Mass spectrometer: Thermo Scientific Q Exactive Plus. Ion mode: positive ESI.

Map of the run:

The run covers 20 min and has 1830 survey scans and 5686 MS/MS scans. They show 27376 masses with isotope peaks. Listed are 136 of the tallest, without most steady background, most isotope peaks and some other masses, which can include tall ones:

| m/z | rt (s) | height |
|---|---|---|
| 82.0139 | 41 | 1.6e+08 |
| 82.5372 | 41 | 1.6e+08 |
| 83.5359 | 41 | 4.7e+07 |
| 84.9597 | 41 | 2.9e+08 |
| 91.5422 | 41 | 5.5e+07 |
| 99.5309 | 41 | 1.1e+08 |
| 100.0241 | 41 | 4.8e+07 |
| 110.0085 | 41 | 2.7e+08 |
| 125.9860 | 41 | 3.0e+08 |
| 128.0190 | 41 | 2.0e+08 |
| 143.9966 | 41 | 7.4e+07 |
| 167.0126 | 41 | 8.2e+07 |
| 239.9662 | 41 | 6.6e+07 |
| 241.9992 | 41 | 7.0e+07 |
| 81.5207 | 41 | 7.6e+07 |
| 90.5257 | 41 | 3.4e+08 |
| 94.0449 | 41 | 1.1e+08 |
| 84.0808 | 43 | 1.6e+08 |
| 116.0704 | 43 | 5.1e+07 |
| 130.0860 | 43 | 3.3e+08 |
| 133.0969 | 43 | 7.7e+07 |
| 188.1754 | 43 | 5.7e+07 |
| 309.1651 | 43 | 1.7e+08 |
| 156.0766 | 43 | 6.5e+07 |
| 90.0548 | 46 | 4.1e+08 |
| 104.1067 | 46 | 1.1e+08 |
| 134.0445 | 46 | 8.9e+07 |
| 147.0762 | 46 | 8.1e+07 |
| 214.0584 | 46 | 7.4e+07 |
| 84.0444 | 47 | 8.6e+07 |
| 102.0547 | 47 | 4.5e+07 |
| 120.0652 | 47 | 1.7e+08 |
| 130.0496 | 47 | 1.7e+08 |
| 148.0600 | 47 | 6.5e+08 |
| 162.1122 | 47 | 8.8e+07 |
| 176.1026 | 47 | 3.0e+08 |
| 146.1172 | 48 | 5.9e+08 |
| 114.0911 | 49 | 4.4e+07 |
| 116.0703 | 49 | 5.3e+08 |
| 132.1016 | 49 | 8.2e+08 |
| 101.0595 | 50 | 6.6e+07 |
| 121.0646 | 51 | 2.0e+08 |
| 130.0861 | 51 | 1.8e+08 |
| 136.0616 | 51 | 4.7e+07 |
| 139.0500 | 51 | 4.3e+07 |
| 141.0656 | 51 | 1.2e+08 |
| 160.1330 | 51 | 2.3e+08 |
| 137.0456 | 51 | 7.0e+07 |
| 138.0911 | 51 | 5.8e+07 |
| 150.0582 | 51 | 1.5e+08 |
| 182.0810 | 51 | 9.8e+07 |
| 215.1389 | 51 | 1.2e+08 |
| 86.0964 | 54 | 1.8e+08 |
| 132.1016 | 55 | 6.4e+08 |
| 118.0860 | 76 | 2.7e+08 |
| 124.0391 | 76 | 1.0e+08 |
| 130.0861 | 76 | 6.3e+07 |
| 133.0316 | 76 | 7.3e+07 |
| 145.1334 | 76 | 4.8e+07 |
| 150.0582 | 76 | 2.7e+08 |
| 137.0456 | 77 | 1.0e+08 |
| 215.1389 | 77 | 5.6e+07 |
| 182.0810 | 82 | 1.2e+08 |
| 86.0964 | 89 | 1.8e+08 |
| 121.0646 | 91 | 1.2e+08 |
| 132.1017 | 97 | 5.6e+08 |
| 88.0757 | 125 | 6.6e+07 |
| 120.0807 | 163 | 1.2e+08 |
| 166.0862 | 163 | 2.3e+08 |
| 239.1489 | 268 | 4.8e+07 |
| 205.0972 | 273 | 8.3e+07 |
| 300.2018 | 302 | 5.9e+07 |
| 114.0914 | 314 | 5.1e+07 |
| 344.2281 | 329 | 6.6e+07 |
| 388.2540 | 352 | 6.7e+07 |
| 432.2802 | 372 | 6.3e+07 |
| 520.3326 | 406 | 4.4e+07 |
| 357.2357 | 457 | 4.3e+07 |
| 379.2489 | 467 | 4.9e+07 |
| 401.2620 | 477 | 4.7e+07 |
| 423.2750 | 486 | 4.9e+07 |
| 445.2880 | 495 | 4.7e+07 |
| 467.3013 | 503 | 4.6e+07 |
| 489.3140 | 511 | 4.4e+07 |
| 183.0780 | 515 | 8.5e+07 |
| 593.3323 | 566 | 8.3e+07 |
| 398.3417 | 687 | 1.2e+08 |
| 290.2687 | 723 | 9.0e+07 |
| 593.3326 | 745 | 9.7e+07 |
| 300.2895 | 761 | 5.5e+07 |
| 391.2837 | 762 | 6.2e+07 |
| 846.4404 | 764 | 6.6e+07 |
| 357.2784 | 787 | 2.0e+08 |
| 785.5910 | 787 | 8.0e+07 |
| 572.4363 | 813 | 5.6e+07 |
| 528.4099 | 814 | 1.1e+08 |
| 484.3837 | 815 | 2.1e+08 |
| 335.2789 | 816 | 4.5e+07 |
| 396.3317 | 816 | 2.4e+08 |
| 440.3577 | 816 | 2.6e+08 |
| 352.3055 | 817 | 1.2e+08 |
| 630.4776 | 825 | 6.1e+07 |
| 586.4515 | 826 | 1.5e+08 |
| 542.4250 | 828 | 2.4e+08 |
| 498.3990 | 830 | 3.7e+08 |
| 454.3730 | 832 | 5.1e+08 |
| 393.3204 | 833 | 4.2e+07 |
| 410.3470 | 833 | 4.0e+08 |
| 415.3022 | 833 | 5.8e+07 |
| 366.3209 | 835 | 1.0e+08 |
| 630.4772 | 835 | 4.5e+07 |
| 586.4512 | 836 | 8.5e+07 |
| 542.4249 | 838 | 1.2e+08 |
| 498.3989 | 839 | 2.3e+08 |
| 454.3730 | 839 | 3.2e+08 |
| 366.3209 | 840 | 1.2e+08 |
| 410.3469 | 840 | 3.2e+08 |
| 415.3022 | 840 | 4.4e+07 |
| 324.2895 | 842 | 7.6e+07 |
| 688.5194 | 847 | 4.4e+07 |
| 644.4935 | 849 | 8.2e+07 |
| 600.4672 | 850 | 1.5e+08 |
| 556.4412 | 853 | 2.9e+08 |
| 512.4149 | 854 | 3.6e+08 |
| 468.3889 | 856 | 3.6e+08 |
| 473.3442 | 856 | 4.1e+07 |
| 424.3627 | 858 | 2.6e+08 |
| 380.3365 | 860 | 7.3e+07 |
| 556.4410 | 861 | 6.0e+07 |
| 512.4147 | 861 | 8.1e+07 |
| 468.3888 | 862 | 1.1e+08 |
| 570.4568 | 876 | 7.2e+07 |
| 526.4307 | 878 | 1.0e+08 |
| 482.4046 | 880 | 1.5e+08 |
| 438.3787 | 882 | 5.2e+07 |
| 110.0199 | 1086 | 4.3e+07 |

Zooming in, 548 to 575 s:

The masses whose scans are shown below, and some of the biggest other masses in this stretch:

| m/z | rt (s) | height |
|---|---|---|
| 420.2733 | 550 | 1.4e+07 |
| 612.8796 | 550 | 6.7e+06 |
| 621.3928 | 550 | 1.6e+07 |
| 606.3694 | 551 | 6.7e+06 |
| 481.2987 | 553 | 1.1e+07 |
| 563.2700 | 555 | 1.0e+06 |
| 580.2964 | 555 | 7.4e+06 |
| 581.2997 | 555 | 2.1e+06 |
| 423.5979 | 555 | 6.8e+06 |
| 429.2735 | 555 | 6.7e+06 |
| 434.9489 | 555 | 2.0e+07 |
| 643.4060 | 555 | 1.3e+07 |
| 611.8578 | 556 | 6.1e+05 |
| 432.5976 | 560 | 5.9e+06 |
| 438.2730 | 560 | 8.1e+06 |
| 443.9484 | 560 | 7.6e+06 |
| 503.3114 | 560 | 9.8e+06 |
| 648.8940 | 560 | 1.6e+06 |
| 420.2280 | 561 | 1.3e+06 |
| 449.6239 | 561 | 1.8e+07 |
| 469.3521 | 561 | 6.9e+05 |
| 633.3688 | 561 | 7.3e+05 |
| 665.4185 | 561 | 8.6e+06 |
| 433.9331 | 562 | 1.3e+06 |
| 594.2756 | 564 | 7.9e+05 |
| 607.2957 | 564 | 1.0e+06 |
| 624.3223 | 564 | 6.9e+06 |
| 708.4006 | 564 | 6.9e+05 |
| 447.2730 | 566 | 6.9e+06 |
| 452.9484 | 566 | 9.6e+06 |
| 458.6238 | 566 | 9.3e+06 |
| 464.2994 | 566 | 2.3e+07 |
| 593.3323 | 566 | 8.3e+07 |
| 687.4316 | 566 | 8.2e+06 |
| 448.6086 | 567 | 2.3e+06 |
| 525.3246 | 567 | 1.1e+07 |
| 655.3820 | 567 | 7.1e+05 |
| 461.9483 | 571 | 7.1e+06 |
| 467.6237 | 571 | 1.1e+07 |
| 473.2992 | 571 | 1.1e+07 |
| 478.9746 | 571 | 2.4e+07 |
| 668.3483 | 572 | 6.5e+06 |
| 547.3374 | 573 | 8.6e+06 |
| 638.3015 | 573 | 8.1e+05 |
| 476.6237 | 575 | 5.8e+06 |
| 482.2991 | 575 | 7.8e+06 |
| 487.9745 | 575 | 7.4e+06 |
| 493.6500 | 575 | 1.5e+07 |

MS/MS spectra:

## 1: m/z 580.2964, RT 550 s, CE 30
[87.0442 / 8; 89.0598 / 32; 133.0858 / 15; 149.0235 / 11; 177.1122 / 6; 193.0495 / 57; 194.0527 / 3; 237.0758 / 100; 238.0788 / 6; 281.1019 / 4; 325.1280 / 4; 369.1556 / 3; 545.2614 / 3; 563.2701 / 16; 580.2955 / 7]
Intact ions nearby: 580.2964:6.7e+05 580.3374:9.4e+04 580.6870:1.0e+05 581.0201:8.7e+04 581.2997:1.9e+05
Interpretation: C26H46NO13+; most likely C26H42O13 as [M+NH4]+. No structure assigned. Estimated probability 0.99. Likely class: Benzene and substituted derivatives.
Fragment ions: 580.2955 = C26H46NO13+ precursor; 563.2701 = C26H43O13+; 237.0758 = C12H13O5+; 193.0495 = C10H9O4+; 177.1122 = C8H17O4+; 149.0235 = C8H5O3+; 89.0598 = C4H9O2+; 87.0442 = C4H7O2+

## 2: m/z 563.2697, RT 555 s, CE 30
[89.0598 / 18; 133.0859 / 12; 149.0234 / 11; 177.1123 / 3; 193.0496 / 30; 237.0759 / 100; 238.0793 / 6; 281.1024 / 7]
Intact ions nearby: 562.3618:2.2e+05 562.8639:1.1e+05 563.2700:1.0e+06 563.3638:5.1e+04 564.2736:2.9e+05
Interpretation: Elutes with scan 1, and the two masses fit one molecule, C26H42O13, as [M+NH4]+ there and [M+H]+ here. So this ion is probably C26H43O13+.
Possible structures for C26H42O13 [M+H]+ (probability): O=C(OCCOCCOCCOCCO)c1ccc(C(=O)OCCOCCOCCOCCOCCO)cc1 (in silico), p=0.09; O=C(OCCOCCOCCOCCO)c1ccccc1C(=O)OCCOCCOCCOCCOCCO (in silico), p=0.05; not listed, p=0.86
Fragment ions: 281.1024 = C14H17O6+; 237.0759 = C12H13O5+; 193.0496 = C10H9O4+; 149.0234 = C8H5O3+; 89.0598 = C4H9O2+

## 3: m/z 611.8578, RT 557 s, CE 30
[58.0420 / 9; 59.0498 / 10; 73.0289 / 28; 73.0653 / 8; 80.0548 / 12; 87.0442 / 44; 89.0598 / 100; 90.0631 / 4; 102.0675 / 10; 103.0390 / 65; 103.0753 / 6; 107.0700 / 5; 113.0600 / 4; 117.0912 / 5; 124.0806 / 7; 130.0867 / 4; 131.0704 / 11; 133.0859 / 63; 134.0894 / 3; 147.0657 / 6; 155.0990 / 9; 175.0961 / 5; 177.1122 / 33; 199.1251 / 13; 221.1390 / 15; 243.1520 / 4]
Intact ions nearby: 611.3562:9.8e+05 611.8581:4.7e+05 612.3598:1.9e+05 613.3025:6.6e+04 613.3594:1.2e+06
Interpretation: By mass alone: 131.0704 C6H11O3+, 107.0700 C4H11O3+, 103.0753 C5H11O2+, 103.0390 C4H7O3+, 89.0598 C4H9O2+, 87.0442 C4H7O2+, 73.0653 C4H9O+, 73.0289 C3H5O2+, 59.0498 C3H7O+. No confident formula. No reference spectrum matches. The spectrum may be mixed.

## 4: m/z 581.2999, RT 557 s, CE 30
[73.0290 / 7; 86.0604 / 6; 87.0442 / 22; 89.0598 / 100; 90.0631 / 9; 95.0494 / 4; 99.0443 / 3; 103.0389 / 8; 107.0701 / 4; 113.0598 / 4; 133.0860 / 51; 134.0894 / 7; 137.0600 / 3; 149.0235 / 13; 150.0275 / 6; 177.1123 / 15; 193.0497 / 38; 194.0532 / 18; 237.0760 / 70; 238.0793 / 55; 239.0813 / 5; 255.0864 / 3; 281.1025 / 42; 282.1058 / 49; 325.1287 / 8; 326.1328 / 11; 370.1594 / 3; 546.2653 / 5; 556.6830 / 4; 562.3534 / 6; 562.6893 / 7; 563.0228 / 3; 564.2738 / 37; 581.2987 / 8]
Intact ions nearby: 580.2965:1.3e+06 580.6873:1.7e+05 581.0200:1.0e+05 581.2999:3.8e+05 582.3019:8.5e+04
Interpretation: C26H46NO13+; most likely C26H42O13 as [M+NH4]+. No structure assigned. The selected precursor is its M+1 isotope peak. Estimated probability 0.73. The spectrum may be mixed.

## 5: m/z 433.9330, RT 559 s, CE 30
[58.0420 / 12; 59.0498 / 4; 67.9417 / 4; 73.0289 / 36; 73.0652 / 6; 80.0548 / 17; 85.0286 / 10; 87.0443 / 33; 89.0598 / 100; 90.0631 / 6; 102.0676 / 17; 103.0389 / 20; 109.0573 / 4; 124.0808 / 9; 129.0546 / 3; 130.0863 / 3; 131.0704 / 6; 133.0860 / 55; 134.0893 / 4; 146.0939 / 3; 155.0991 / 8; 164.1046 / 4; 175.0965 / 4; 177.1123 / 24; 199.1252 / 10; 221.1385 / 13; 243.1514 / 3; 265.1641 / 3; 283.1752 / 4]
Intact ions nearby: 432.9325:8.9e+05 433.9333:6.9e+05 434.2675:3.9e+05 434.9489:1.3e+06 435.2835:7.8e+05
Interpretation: By mass alone: 131.0704 C6H11O3+, 103.0389 C4H7O3+, 89.0598 C4H9O2+, 87.0443 C4H7O2+, 85.0286 C4H5O2+, 73.0652 C4H9O+, 73.0289 C3H5O2+. No confident formula. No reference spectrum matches. The spectrum may be mixed.

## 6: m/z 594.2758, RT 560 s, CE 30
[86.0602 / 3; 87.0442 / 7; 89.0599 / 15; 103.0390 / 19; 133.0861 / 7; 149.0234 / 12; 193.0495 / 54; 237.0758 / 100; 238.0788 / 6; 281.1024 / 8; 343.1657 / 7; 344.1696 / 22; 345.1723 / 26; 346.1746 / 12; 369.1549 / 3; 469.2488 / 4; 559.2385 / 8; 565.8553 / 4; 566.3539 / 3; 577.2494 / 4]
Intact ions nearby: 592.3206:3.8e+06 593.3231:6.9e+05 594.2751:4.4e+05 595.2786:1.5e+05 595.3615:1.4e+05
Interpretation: Ion formula C26H44NO14+; adduct and structure open. Estimated probability 0.96. Likely class: Benzene and substituted derivatives.
Fragment ions: 577.2494 = C26H41O14+; 559.2385 = C26H39O13+; 344.1696 = C16H26NO7+; 281.1024 = C14H17O6+; 237.0758 = C12H13O5+; 193.0495 = C10H9O4+; 149.0234 = C8H5O3+; 103.0390 = C4H7O3+; 89.0599 = C4H9O2+; 87.0442 = C4H7O2+

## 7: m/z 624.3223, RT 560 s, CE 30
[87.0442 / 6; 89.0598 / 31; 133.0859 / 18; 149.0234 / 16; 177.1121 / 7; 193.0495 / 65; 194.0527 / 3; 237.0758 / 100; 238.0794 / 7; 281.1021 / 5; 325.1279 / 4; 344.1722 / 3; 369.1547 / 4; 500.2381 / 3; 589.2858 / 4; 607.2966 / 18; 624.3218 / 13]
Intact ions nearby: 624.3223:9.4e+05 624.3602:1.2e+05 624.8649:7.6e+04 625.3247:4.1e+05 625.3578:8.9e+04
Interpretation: [M+NH4]+ of C28H46O14; a weak lead is O=C(OCCOCCOCCOCCOCCO)c1ccc(C(=O)OCCOCCOCCOCCOCCO)cc1 or something close to it. Estimated probability 0.51. Likely class: Benzene and substituted derivatives.
Possible structures for C28H46O14 [M+NH4]+ (probability): O=C(OCCOCCOCCOCCOCCO)c1ccc(C(=O)OCCOCCOCCOCCOCCO)cc1, p=0.33; O=C(OCCOCCOCCOCCOCCO)c1ccccc1C(=O)OCCOCCOCCOCCOCCO (in silico), p=0.04; not listed, p=0.63
Fragment ions: 624.3218 = C28H50NO14+ precursor; 607.2966 = C28H47O14+; 589.2858 = C28H45O13+; 281.1021 = C14H17O6+; 237.0758 = C12H13O5+; 193.0495 = C10H9O4+; 177.1121 = C8H17O4+; 149.0234 = C8H5O3+; 89.0598 = C4H9O2+; 87.0442 = C4H7O2+

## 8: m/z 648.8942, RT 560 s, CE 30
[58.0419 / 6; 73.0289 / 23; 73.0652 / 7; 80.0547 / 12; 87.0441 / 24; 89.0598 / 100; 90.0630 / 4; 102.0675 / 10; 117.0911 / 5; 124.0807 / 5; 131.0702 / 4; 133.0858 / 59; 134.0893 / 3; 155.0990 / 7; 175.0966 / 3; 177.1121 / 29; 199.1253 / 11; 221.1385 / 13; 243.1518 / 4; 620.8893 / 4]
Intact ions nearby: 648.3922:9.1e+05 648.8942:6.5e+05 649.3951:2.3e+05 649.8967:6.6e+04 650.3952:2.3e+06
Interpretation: By mass alone: 89.0598 C4H9O2+, 87.0441 C4H7O2+, 73.0652 C4H9O+, 73.0289 C3H5O2+. No confident formula. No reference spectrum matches. The spectrum may be mixed.

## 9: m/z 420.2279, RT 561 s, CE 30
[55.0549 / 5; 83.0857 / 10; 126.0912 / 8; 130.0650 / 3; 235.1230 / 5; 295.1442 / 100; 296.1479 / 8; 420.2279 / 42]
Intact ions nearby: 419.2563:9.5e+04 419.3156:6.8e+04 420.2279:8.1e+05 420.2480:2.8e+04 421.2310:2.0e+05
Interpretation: Best ion formula, uncertain: C25H30N3O3+. Estimated probability 0.71.
Fragment ions: 420.2279 = C25H30N3O3+ precursor; 295.1442 = C18H19N2O2+; 235.1230 = C16H15N2+; 126.0912 = C7H12NO+; 83.0857 = C6H11+; 55.0549 = C4H7+

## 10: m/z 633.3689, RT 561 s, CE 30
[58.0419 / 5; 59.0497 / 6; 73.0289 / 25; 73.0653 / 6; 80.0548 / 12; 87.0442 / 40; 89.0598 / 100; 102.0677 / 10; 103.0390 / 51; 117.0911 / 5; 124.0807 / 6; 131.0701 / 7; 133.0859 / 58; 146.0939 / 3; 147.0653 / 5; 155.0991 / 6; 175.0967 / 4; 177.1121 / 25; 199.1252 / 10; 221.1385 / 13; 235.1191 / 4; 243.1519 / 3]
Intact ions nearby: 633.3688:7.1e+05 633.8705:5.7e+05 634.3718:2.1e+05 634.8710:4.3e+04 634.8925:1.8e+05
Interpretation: C28H57O15+; most likely C28H56O15 as [M+H]+. No structure assigned. Estimated probability 0.96.
Possible structures for C28H56O15 [M+H]+ (probability): COC(=O)CCOCCOCCOCCOCCOCCOCCOCCOCCOCCOCCOCCOCCO, p=0.20; not listed, p=0.80
Fragment ions: 221.1385 = C10H21O5+; 177.1121 = C8H17O4+; 175.0967 = C8H15O4+; 147.0653 = C6H11O4+; 131.0701 = C6H11O3+; 117.0911 = C6H13O2+; 103.0390 = C4H7O3+; 89.0598 = C4H9O2+; 87.0442 = C4H7O2+; 73.0653 = C4H9O+; 73.0289 = C3H5O2+; 59.0497 = C3H7O+

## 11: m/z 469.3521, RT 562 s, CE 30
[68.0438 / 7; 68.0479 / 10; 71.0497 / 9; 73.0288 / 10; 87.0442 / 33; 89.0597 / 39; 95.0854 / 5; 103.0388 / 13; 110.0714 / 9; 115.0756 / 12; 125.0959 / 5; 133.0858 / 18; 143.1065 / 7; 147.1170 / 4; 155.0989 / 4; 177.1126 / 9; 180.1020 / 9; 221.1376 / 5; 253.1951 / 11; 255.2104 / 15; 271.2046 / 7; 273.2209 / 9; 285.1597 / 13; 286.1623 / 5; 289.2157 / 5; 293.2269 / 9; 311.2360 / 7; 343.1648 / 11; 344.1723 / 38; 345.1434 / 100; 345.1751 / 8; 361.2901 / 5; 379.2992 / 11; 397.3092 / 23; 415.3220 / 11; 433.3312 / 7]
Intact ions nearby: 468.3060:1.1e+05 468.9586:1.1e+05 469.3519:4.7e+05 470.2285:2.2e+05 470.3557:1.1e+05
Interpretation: Mass differences fit 3 H2O to 415.3220. By mass alone: 143.1065 C8H15O2+, 125.0959 C8H13O+, 115.0756 C6H11O2+, 110.0714 C5H8N3+, 103.0388 C4H7O3+, 95.0854 C7H11+, 89.0597 C4H9O2+, 87.0442 C4H7O2+, 73.0288 C3H5O2+, 71.0497 C4H7O+. No confident formula. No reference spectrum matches.

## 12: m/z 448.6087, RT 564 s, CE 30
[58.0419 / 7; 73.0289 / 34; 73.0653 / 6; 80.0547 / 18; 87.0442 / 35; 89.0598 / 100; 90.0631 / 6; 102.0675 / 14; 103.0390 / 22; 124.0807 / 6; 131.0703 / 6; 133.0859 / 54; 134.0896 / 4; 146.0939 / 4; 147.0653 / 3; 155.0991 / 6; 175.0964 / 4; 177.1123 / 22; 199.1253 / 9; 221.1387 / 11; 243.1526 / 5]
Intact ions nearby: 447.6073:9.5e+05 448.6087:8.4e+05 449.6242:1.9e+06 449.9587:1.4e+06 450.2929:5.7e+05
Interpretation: By mass alone: 131.0703 C6H11O3+, 103.0390 C4H7O3+, 89.0598 C4H9O2+, 87.0442 C4H7O2+, 73.0653 C4H9O+, 73.0289 C3H5O2+. No confident formula. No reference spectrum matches. The spectrum may be mixed.

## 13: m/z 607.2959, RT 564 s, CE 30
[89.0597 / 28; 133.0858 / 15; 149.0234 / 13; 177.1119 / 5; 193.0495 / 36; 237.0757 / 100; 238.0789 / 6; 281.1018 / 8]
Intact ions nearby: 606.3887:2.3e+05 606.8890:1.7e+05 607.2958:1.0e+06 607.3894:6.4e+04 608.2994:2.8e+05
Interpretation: Comes out with scan 7, and together they fit one molecule, C28H46O14, as [M+NH4]+ there and [M+H]+ here. That would make the ion C28H47O14+.
Fragment ions: 281.1018 = C14H17O6+; 237.0757 = C12H13O5+; 193.0495 = C10H9O4+; 177.1119 = C8H17O4+; 149.0234 = C8H5O3+; 89.0597 = C4H9O2+

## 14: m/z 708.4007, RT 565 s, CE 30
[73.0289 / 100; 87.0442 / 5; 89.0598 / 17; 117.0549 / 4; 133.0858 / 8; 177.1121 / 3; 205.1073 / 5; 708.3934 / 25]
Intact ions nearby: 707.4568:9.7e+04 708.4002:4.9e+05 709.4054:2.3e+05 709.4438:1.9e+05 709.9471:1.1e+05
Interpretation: Best ion formula, uncertain: C30H62NO17+. Estimated probability 0.66. Likely class: Carboxylic acids and derivatives.
Possible structures for C30H58O17 [M+NH4]+ (probability): O=C(O)CCOCCOCCOCCOCCOCCOCCOCCOCCOCCOCCOCCOCCOCCC(=O)O, p=0.28; O=COCCOCCOCCOCCOCCOCCOCCOCCOCCOCCOCCOCCOCCOCCOC=O (in silico), p=0.06; COC(=O)COCCOCCOCCOCCOCCOCCOCCOCCOCCOCCOCCOCCOCC(=O)OC, p=0.03; not listed, p=0.63
Fragment ions: 708.3934 = C30H62NO17+ precursor; 205.1073 = C9H17O5+; 117.0549 = C5H9O3+; 89.0598 = C4H9O2+; 87.0442 = C4H7O2+; 73.0289 = C3H5O2+

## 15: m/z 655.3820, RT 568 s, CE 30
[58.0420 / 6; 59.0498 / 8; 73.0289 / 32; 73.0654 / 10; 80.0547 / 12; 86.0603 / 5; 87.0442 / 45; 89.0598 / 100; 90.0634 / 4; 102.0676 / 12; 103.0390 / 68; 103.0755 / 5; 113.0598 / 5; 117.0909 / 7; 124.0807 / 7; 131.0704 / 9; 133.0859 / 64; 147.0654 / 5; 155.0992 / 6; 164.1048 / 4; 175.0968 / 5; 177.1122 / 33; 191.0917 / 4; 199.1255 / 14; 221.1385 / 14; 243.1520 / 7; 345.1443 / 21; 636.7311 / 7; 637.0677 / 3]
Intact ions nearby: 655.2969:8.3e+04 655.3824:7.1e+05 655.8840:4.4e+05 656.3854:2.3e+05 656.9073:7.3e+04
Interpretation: By mass alone: 147.0654 C6H11O4+, 131.0704 C6H11O3+, 117.0909 C6H13O2+, 103.0755 C5H11O2+, 103.0390 C4H7O3+, 89.0598 C4H9O2+, 87.0442 C4H7O2+, 86.0603 C4H8NO+, 73.0654 C4H9O+, 73.0289 C3H5O2+, 59.0498 C3H7O+. No confident formula. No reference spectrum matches.

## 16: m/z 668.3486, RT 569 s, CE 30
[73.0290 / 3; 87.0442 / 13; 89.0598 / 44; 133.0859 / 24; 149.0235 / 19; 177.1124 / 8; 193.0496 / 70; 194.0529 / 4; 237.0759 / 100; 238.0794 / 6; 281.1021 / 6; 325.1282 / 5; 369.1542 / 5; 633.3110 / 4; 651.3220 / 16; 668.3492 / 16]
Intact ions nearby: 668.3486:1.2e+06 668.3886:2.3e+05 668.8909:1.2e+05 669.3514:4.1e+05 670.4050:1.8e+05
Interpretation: C30H54NO15+; most likely C30H50O15 as [M+NH4]+. No structure assigned. Estimated probability 0.97. Likely class: Benzene and substituted derivatives.
Fragment ions: 668.3492 = C30H54NO15+ precursor; 651.3220 = C30H51O15+; 633.3110 = C30H49O14+; 325.1282 = C16H21O7+; 281.1021 = C14H17O6+; 237.0759 = C12H13O5+; 193.0496 = C10H9O4+; 177.1124 = C8H17O4+; 149.0235 = C8H5O3+; 89.0598 = C4H9O2+; 87.0442 = C4H7O2+

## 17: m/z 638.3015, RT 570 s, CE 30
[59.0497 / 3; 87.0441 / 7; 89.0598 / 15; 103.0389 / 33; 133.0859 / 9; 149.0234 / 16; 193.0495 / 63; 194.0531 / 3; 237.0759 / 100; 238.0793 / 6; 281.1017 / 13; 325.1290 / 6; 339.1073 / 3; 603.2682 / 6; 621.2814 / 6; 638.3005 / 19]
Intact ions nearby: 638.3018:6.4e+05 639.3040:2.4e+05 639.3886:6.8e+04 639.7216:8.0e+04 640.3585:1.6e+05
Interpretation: C28H48NO15+; most likely C28H44O15 as [M+NH4]+. No structure assigned. Estimated probability 0.96. Likely class: Benzene and substituted derivatives.
Fragment ions: 638.3005 = C28H48NO15+ precursor; 325.1290 = C16H21O7+; 281.1017 = C14H17O6+; 237.0759 = C12H13O5+; 193.0495 = C10H9O4+; 149.0234 = C8H5O3+; 103.0389 = C4H7O3+; 89.0598 = C4H9O2+; 87.0441 = C4H7O2+

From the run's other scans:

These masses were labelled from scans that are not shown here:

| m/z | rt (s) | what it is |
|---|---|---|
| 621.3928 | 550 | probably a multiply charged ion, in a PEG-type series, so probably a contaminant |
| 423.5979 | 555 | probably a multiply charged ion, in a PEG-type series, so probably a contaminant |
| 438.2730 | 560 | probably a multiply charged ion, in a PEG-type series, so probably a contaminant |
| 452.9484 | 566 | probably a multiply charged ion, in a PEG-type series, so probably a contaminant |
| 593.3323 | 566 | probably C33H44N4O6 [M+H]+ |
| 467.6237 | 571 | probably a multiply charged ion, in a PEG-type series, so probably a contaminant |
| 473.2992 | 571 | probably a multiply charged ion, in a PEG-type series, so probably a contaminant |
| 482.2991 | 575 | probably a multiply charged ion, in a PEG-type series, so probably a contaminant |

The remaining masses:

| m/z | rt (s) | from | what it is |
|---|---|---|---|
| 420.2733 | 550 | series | probably a PEG-type polymer or detergent, in a series 44.026 Da apart in neutral mass |
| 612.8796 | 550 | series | probably a PEG-type polymer or detergent, in a series 44.026 Da apart in neutral mass |
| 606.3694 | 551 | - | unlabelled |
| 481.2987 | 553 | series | probably a PEG-type polymer or detergent, in a series 44.026 Da apart in neutral mass |
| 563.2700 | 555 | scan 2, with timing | probably [M+H]+ of the molecule that gives 580.2964 (C26H42O13), in a PEG-type series, so probably a contaminant |
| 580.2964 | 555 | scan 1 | probably C26H42O13 [M+NH4]+, in a PEG-type series, so probably a contaminant |
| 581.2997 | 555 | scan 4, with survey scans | probably an isotope peak of 580.2964 |
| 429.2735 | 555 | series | probably a PEG-type polymer or detergent, in a series 44.026 Da apart in neutral mass |
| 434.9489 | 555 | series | probably a PEG-type polymer or detergent, in a series 44.026 Da apart in neutral mass |
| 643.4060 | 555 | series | probably a PEG-type polymer or detergent, in a series 44.026 Da apart in neutral mass |
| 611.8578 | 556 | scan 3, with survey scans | probably an isotope peak of 611.3563 |
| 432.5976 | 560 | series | probably a PEG-type polymer or detergent, in a series 44.026 Da apart in neutral mass |
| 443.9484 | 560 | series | probably a PEG-type polymer or detergent, in a series 44.026 Da apart in neutral mass |
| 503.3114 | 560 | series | probably a PEG-type polymer or detergent, in a series 44.026 Da apart in neutral mass |
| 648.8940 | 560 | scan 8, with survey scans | probably an isotope peak of 648.3922 |
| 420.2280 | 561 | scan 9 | tentatively C25H30N3O3+ |
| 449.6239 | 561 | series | probably a PEG-type polymer or detergent, in a series 44.026 Da apart in neutral mass |
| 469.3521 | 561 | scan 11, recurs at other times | unlabelled (perhaps background, or a peak's tail) |
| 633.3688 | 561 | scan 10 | probably C28H56O15 [M+H]+ |
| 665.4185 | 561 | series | probably a PEG-type polymer or detergent, in a series 44.026 Da apart in neutral mass |
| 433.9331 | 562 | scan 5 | unlabelled |
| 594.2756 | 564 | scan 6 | C26H44NO14+ |
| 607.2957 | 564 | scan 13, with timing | probably [M+H]+ of the molecule that gives 624.3223 (C28H46O14), usually a lab contaminant |
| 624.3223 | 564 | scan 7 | tentatively O=C(OCCOCCOCCOCCOCCO)c1ccc(C(=O)OCCOCCOCCOCCOCCO)cc1 or an isomer, C28H46O14 [M+NH4]+, usually a lab contaminant |
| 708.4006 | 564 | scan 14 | tentatively C30H62NO17+ |
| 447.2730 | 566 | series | probably a PEG-type polymer or detergent, in a series 44.026 Da apart in neutral mass |
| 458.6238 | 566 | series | probably a PEG-type polymer or detergent, in a series 44.026 Da apart in neutral mass |
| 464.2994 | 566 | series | probably a PEG-type polymer or detergent, in a series 44.026 Da apart in neutral mass |
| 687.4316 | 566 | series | probably a PEG-type polymer or detergent, in a series 44.026 Da apart in neutral mass |
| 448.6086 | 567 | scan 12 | unlabelled |
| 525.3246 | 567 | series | probably a PEG-type polymer or detergent, in a series 44.026 Da apart in neutral mass |
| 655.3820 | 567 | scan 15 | unlabelled |
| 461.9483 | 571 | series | probably a PEG-type polymer or detergent, in a series 44.026 Da apart in neutral mass |
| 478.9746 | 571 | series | probably a PEG-type polymer or detergent, in a series 44.026 Da apart in neutral mass |
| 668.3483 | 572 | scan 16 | probably C30H50O15 [M+NH4]+, in a PEG-type series, so probably a contaminant |
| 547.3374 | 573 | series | probably a PEG-type polymer or detergent, in a series 44.026 Da apart in neutral mass |
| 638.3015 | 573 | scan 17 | probably C28H44O15 [M+NH4]+ |
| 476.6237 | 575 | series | probably a PEG-type polymer or detergent, in a series 44.026 Da apart in neutral mass |
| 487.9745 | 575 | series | probably a PEG-type polymer or detergent, in a series 44.026 Da apart in neutral mass |
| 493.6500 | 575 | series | probably a PEG-type polymer or detergent, in a series 44.026 Da apart in neutral mass |

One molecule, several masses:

- At 555 s, 2 masses probably come from one molecule, C26H42O13, in a PEG-type series, so probably a contaminant: 580.2964 [M+NH4]+ and 563.2700 [M+H]+.
- At 564 s, 2 masses probably come from one molecule, tentatively O=C(OCCOCCOCCOCCOCCO)c1ccc(C(=O)OCCOCCOCCOCCOCCO)cc1 or an isomer (C28H46O14), usually a lab contaminant: 624.3223 [M+NH4]+ and 607.2957 [M+H]+.